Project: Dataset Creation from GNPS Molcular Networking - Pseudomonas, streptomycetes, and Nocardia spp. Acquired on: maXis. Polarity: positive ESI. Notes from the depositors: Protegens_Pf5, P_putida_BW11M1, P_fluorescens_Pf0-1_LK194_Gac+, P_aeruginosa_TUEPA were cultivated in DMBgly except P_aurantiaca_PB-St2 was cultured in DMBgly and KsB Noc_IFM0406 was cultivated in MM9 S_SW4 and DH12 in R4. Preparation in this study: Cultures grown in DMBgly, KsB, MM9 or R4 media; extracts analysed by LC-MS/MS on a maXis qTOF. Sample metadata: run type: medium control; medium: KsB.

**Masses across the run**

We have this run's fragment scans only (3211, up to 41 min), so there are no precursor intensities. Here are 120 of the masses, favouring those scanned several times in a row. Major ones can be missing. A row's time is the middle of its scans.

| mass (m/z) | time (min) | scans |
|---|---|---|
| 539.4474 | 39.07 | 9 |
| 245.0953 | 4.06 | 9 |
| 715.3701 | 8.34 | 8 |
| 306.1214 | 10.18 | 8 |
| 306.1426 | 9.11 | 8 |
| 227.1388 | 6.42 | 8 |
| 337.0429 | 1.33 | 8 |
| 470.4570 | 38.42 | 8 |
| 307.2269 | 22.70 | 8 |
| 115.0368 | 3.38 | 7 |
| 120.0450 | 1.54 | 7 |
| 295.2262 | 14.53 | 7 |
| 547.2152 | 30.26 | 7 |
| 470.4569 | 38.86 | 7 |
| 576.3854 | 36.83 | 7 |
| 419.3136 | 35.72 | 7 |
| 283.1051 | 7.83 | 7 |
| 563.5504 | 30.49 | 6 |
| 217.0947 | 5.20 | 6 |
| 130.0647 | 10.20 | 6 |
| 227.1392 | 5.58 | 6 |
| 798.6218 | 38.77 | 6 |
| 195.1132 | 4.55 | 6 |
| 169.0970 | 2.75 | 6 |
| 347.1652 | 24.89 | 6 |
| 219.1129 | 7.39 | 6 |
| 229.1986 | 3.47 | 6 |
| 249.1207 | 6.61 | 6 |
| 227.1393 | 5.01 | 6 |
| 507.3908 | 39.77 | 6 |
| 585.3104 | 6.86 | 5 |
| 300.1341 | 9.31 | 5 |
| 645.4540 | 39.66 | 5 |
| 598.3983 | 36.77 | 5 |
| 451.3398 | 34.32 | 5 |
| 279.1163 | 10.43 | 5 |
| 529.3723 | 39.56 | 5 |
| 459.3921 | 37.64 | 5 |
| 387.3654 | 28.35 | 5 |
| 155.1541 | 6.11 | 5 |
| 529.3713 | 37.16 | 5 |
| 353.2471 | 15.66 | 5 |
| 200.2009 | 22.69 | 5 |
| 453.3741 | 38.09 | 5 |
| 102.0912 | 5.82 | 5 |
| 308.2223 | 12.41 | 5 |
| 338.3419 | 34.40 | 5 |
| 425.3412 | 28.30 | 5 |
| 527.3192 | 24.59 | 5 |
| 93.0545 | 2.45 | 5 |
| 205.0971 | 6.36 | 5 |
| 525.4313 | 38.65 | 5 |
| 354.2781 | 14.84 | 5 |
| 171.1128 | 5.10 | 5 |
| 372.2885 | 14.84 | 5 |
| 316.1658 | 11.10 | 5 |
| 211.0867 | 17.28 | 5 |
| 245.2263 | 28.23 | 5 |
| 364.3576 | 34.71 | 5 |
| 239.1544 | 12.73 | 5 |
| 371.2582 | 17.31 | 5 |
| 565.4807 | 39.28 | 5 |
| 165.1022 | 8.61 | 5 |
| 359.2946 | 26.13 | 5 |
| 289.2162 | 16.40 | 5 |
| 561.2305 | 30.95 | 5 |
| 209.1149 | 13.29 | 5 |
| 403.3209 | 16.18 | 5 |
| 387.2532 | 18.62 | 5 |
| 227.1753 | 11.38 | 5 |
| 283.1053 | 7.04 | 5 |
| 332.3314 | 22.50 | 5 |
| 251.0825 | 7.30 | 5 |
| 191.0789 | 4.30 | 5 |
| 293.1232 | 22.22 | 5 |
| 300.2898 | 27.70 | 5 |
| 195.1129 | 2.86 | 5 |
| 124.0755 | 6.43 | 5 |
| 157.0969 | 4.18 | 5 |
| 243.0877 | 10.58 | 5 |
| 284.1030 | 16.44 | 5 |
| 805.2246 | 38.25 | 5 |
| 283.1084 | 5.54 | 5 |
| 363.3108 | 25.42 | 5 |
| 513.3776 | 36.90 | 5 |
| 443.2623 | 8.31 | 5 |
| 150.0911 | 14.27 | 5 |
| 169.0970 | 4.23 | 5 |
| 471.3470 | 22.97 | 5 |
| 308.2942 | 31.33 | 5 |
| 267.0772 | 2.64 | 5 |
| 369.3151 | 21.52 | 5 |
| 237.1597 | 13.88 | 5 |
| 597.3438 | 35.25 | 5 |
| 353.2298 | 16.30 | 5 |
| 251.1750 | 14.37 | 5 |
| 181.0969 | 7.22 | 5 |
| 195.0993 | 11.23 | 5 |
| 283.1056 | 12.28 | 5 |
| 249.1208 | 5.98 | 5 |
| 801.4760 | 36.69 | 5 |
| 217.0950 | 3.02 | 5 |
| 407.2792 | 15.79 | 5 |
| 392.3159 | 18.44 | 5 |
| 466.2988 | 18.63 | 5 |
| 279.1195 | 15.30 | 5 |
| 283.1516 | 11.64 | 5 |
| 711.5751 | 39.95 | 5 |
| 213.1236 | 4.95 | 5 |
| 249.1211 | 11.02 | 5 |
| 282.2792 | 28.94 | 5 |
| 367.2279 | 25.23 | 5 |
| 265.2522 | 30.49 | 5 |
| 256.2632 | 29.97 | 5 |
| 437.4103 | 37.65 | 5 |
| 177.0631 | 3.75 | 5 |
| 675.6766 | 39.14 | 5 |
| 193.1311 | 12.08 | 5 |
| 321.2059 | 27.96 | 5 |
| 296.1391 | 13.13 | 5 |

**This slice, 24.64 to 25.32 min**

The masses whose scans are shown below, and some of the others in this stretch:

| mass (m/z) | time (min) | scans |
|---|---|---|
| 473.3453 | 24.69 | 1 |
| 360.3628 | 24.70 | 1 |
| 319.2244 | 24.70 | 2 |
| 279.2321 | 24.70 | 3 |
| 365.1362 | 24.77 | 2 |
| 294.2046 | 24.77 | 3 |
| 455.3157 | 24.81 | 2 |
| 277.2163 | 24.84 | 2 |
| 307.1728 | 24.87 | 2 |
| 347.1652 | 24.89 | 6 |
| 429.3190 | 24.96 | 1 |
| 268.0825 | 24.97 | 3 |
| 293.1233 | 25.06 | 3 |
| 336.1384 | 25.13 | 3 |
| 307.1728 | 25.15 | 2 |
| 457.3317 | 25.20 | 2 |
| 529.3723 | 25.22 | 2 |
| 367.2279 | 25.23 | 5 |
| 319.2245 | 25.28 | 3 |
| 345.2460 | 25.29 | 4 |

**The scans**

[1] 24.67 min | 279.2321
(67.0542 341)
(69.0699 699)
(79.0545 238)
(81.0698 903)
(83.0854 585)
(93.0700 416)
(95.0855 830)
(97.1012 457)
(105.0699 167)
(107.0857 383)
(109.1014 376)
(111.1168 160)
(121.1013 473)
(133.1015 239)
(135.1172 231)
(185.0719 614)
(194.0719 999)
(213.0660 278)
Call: Assigned product ions: 95.0855 C7H11+, 81.0698 C6H9+, 69.0699 C5H9+. Composition C18H31O2+; not identified further. Likely class: Fatty Acyls.

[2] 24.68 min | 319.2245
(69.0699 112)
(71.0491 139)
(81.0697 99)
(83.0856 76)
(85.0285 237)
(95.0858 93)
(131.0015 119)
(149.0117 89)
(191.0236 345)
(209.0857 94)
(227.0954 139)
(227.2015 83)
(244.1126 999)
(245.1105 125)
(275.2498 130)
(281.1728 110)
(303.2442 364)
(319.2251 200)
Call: Fragments with one fitting formula: 95.0858 C7H11+, 85.0285 C4H5O2+, 81.0697 C6H9+, 71.0491 C4H7O+, 69.0699 C5H9+.

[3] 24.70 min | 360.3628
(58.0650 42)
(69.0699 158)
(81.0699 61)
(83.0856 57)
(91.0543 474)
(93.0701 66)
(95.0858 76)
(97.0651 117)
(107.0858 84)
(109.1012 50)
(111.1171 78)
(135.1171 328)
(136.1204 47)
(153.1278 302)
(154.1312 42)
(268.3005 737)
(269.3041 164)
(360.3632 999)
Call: Assigned product ions: 268.3005 C18H38N+, 135.1171 C10H15+, 111.1171 C8H15+, 107.0858 C8H11+, 91.0543 C7H7+, 69.0699 C5H9+. Composition C25H46N+; not identified further. Likely class: Benzene and substituted derivatives.

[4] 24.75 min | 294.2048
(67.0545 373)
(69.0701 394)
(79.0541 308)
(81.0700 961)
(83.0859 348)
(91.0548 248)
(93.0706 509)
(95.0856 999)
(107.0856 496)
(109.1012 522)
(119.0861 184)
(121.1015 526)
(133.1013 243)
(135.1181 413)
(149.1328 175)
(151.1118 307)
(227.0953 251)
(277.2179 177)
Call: Fragments with one fitting formula: 121.1015 C9H13+, 109.1012 C8H13+, 95.0856 C7H11+, 93.0706 C7H9+, 81.0700 C6H9+.

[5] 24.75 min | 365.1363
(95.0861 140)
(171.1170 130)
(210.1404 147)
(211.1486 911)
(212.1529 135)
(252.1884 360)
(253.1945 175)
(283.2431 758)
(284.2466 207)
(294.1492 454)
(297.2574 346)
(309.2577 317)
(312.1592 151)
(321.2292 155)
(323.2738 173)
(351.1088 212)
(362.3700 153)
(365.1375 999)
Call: Fragments with one fitting formula: 171.1170 C13H15+, 95.0861 C7H11+.

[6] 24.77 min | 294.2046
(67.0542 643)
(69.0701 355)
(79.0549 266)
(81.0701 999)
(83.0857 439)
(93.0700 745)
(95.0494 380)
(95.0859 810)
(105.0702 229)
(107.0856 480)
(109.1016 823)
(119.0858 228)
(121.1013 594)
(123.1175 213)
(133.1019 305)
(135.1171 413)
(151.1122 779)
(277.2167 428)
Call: Fragments with one fitting formula: 109.1016 C8H13+, 95.0859 C7H11+, 93.0700 C7H9+, 81.0701 C6H9+, 67.0542 C5H7+.

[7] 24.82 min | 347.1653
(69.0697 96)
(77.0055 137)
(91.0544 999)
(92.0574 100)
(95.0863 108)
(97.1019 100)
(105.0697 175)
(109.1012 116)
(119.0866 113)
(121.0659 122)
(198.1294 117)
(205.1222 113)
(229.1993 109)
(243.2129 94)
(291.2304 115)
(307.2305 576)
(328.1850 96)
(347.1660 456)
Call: Fragments with one fitting formula: 109.1012 C8H13+, 105.0697 C8H9+, 97.1019 C7H13+, 95.0863 C7H11+, 91.0544 C7H7+.

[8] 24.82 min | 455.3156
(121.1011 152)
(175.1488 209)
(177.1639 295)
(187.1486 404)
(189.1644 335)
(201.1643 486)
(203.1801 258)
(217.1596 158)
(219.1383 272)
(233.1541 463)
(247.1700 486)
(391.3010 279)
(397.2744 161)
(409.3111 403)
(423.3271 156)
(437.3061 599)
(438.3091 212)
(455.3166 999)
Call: Fragment formulas: 437.3061 C29H41O3+, 201.1643 C15H21+. Composition C29H43O4+; not identified further.

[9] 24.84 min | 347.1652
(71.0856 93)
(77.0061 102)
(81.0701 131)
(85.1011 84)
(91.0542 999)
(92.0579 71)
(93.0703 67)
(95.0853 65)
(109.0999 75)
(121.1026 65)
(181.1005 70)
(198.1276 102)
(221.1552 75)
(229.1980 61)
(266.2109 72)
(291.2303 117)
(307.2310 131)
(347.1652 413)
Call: Fragments with one fitting formula: 93.0703 C7H9+, 91.0542 C7H7+, 85.1011 C6H13+, 81.0701 C6H9+, 71.0856 C5H11+.

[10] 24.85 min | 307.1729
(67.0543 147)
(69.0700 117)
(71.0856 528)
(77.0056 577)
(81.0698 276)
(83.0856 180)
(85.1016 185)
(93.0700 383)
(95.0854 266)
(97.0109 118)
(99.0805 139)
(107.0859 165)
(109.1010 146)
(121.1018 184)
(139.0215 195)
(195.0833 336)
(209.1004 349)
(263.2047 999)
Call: Fragments with one fitting formula: 95.0854 C7H11+, 93.0700 C7H9+, 85.1016 C6H13+, 81.0698 C6H9+, 71.0856 C5H11+.

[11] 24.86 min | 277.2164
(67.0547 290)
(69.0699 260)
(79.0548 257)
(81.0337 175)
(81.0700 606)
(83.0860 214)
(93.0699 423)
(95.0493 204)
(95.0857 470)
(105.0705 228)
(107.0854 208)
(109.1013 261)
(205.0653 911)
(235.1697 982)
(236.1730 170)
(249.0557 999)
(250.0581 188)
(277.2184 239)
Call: Precursor loses C3H6 to 235.1697. Assigned ions: 235.1697 C15H23O2+, 95.0857 C7H11+, 93.0699 C7H9+, 81.0700 C6H9+. Composition C18H29O2+; not identified further.

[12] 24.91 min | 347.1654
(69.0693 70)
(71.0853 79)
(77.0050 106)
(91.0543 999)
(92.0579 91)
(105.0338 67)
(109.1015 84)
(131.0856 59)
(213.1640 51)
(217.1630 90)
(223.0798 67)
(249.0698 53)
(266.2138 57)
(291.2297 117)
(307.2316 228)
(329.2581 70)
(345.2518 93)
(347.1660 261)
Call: Fragments with one fitting formula: 131.0856 C10H11+, 109.1015 C8H13+, 91.0543 C7H7+, 71.0853 C5H11+, 69.0693 C5H9+.

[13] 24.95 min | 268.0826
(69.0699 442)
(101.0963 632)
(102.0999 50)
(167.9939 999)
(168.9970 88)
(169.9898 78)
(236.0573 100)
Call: Precursor loses CH4O to 236.0573. Fragments with one fitting formula: 69.0699 C5H9+. Ranked ion formulas (unconfirmed): C13H18NOS2+, score 0.38; C12H14NO6+, score 0.14.

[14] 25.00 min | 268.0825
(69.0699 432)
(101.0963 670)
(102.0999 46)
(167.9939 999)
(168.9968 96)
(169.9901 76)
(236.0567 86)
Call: Fragments with one fitting formula: 69.0699 C5H9+. Ranked ion formulas (unconfirmed): C13H18NOS2+, score 0.32; C12H14NO6+, score 0.14.

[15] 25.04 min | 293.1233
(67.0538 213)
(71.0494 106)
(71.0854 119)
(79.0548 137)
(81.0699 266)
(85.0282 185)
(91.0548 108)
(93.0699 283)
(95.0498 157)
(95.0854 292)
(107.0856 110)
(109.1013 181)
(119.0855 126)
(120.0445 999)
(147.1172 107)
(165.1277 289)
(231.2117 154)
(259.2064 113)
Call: Fragments with one fitting formula: 95.0854 C7H11+, 93.0699 C7H9+, 85.0282 C4H5O2+, 81.0699 C6H9+, 67.0538 C5H7+.

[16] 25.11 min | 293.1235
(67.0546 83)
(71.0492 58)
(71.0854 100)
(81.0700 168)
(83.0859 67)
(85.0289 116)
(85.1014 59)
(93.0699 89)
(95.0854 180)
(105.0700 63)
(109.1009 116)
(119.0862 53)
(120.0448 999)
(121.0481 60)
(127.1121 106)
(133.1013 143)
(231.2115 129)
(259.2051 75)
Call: Tentative composition C12H21O8+. This spectrum alone may not be enough to confirm it. Some main peaks are unassigned, so the spectrum may be mixed.

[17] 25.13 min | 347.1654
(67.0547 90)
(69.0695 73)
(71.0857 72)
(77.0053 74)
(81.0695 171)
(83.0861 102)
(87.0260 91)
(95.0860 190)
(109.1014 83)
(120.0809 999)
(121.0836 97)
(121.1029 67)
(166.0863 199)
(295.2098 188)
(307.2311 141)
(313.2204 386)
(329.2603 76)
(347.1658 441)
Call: Fragments with one fitting formula: 120.0809 C8H10N+, 95.0860 C7H11+, 83.0861 C6H11+, 81.0695 C6H9+, 67.0547 C5H7+.

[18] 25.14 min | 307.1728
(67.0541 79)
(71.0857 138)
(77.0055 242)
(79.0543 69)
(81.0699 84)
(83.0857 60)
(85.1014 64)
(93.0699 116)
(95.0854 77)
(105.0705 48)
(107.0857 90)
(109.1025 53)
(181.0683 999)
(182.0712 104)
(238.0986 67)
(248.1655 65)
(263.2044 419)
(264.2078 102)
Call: Fragments with one fitting formula: 107.0857 C8H11+, 93.0699 C7H9+, 81.0699 C6H9+, 71.0857 C5H11+, 67.0541 C5H7+.

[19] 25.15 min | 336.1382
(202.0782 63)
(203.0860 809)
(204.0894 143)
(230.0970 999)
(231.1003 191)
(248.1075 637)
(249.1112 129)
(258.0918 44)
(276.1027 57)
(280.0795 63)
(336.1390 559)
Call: Peaks explained: 258.0918 C18H12NO+, 248.1075 C17H14NO+, 230.0970 C17H12N+, 203.0860 C16H11+. Ion C24H18NO+, likely [M+H]+ of C24H17NO; structure open. Likely class: Organooxygen compounds.
Ranked candidates for C24H17NO [M+H]+: (4,6-diphenyl-2-pyridinyl)-phenylmethanone, O=C(c1ccccc1)c1cc(-c2ccccc2)cc(-c2ccccc2)n1, p=21% | (3,5-diphenyl-2-pyridinyl)-phenylmethanone, O=C(c1ccccc1)c1ncc(-c2ccccc2)cc1-c1ccccc1, p=8% | O=C(c1ccccc1)c1cc(-c2ccccc2)c(-c2ccccc2)cn1 (in silico), p=4% | not listed, p=67%

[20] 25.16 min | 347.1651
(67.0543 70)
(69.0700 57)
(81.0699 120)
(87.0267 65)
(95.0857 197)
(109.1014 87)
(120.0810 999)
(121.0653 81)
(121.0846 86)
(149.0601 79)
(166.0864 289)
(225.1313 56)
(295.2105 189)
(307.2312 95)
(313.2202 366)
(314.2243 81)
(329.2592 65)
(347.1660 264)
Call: Fragments with one fitting formula: 121.0653 C8H9O+, 120.0810 C8H10N+, 109.1014 C8H13+, 95.0857 C7H11+, 81.0699 C6H9+.

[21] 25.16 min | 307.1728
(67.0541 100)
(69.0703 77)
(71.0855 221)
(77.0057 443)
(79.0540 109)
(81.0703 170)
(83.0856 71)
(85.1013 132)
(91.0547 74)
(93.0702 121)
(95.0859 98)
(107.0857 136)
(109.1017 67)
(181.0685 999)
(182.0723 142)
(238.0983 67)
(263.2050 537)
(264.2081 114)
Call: Fragments with one fitting formula: 107.0857 C8H11+, 93.0702 C7H9+, 85.1013 C6H13+, 81.0703 C6H9+, 71.0855 C5H11+.

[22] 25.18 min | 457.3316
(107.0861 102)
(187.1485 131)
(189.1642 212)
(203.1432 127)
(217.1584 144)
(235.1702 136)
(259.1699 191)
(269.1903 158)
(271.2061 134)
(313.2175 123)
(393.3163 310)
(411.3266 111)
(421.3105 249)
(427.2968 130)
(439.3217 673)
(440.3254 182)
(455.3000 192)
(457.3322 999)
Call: Composition C29H45O4+; not identified further.

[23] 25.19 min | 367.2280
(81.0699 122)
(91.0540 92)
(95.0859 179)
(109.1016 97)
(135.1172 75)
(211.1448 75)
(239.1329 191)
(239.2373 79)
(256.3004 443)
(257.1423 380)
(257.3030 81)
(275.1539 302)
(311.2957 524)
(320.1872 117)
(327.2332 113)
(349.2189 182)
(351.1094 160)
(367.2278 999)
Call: Precursor loses H2O to 349.2189. Fragments with one fitting formula: 135.1172 C10H15+, 109.1016 C8H13+, 95.0859 C7H11+, 91.0540 C7H7+, 81.0699 C6H9+.

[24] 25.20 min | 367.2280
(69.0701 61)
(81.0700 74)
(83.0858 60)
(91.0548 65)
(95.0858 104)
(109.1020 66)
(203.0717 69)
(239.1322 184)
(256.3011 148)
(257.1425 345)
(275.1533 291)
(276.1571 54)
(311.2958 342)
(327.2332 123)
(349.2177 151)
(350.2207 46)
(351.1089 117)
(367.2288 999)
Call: Precursor loses H2O to 349.2177. Fragments with one fitting formula: 109.1020 C8H13+, 95.0858 C7H11+, 91.0548 C7H7+, 81.0700 C6H9+, 69.0701 C5H9+.

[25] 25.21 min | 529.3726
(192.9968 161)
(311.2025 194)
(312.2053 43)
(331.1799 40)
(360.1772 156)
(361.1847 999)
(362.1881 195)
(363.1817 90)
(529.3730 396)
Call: Assigned product ions: 361.1847 C16H34NaO3S2+, 311.2025 C16H32NaO2S+. Ion C28H58NaO3S2+, likely [M+Na]+ of C28H58O3S2; structure open.
Ranked candidates for C28H58O3S2 [M+Na]+: CCCCCCCCCCCCS(=O)CCOCCS(=O)CCCCCCCCCCCC (in silico), p=21% | not listed, p=79%

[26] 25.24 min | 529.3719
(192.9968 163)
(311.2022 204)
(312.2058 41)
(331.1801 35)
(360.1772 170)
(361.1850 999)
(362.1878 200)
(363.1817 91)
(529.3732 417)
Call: Fragment formulas: 361.1850 C16H34NaO3S2+, 311.2022 C16H32NaO2S+, 192.9968 C4H10NaO3S2+. Ion C28H58NaO3S2+, likely [M+Na]+ of C28H58O3S2; structure open.
Ranked candidates for C28H58O3S2 [M+Na]+: CCCCCCCCCCCCS(=O)CCOCCS(=O)CCCCCCCCCCCC (in silico), p=21% | not listed, p=79%

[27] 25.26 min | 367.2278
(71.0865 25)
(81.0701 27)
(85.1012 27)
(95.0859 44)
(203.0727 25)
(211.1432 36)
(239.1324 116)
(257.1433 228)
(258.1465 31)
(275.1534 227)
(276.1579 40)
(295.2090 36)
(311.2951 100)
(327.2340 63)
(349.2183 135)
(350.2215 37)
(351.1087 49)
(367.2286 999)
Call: Precursor loses H2O to 349.2183. Tentative composition C24H31O3+. This spectrum alone may not be enough to confirm it.

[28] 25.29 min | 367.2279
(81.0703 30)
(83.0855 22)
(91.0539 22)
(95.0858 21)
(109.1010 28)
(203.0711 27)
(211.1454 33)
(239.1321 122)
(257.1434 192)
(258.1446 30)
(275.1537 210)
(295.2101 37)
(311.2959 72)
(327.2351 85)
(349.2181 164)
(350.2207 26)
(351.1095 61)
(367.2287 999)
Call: Precursor loses H2O to 349.2181. Fragments with one fitting formula: 109.1010 C8H13+, 95.0858 C7H11+, 91.0539 C7H7+, 83.0855 C6H11+, 81.0703 C6H9+.

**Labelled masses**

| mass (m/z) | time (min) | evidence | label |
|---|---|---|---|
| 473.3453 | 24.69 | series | likely a PEG-type polymer or detergent, one of a series with steps of C2H4O |
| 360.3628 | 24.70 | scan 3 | C25H46N+ |
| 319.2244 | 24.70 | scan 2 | no label |
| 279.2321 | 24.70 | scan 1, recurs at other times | C18H31O2+ (perhaps background, or a peak's tail) |
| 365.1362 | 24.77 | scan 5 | no label |
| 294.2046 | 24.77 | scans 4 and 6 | no label |
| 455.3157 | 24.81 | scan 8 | C29H43O4+ |
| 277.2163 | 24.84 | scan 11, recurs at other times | C18H29O2+ (perhaps background, or a peak's tail) |
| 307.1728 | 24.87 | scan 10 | no label |
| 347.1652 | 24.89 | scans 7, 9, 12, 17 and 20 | no label |
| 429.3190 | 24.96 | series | likely a PEG-type polymer or detergent, one of a series with steps of C2H4O |
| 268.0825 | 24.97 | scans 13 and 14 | no label |
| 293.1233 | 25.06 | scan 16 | tentatively C12H21O8+ (the spectrum may be mixed) |
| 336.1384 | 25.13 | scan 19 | probably C24H17NO [M+H]+ |
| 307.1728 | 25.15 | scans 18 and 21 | no label |
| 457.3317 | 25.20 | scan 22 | C29H45O4+ |
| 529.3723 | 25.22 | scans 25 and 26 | probably C28H58O3S2 [M+Na]+ |
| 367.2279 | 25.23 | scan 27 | tentatively C24H31O3+ |
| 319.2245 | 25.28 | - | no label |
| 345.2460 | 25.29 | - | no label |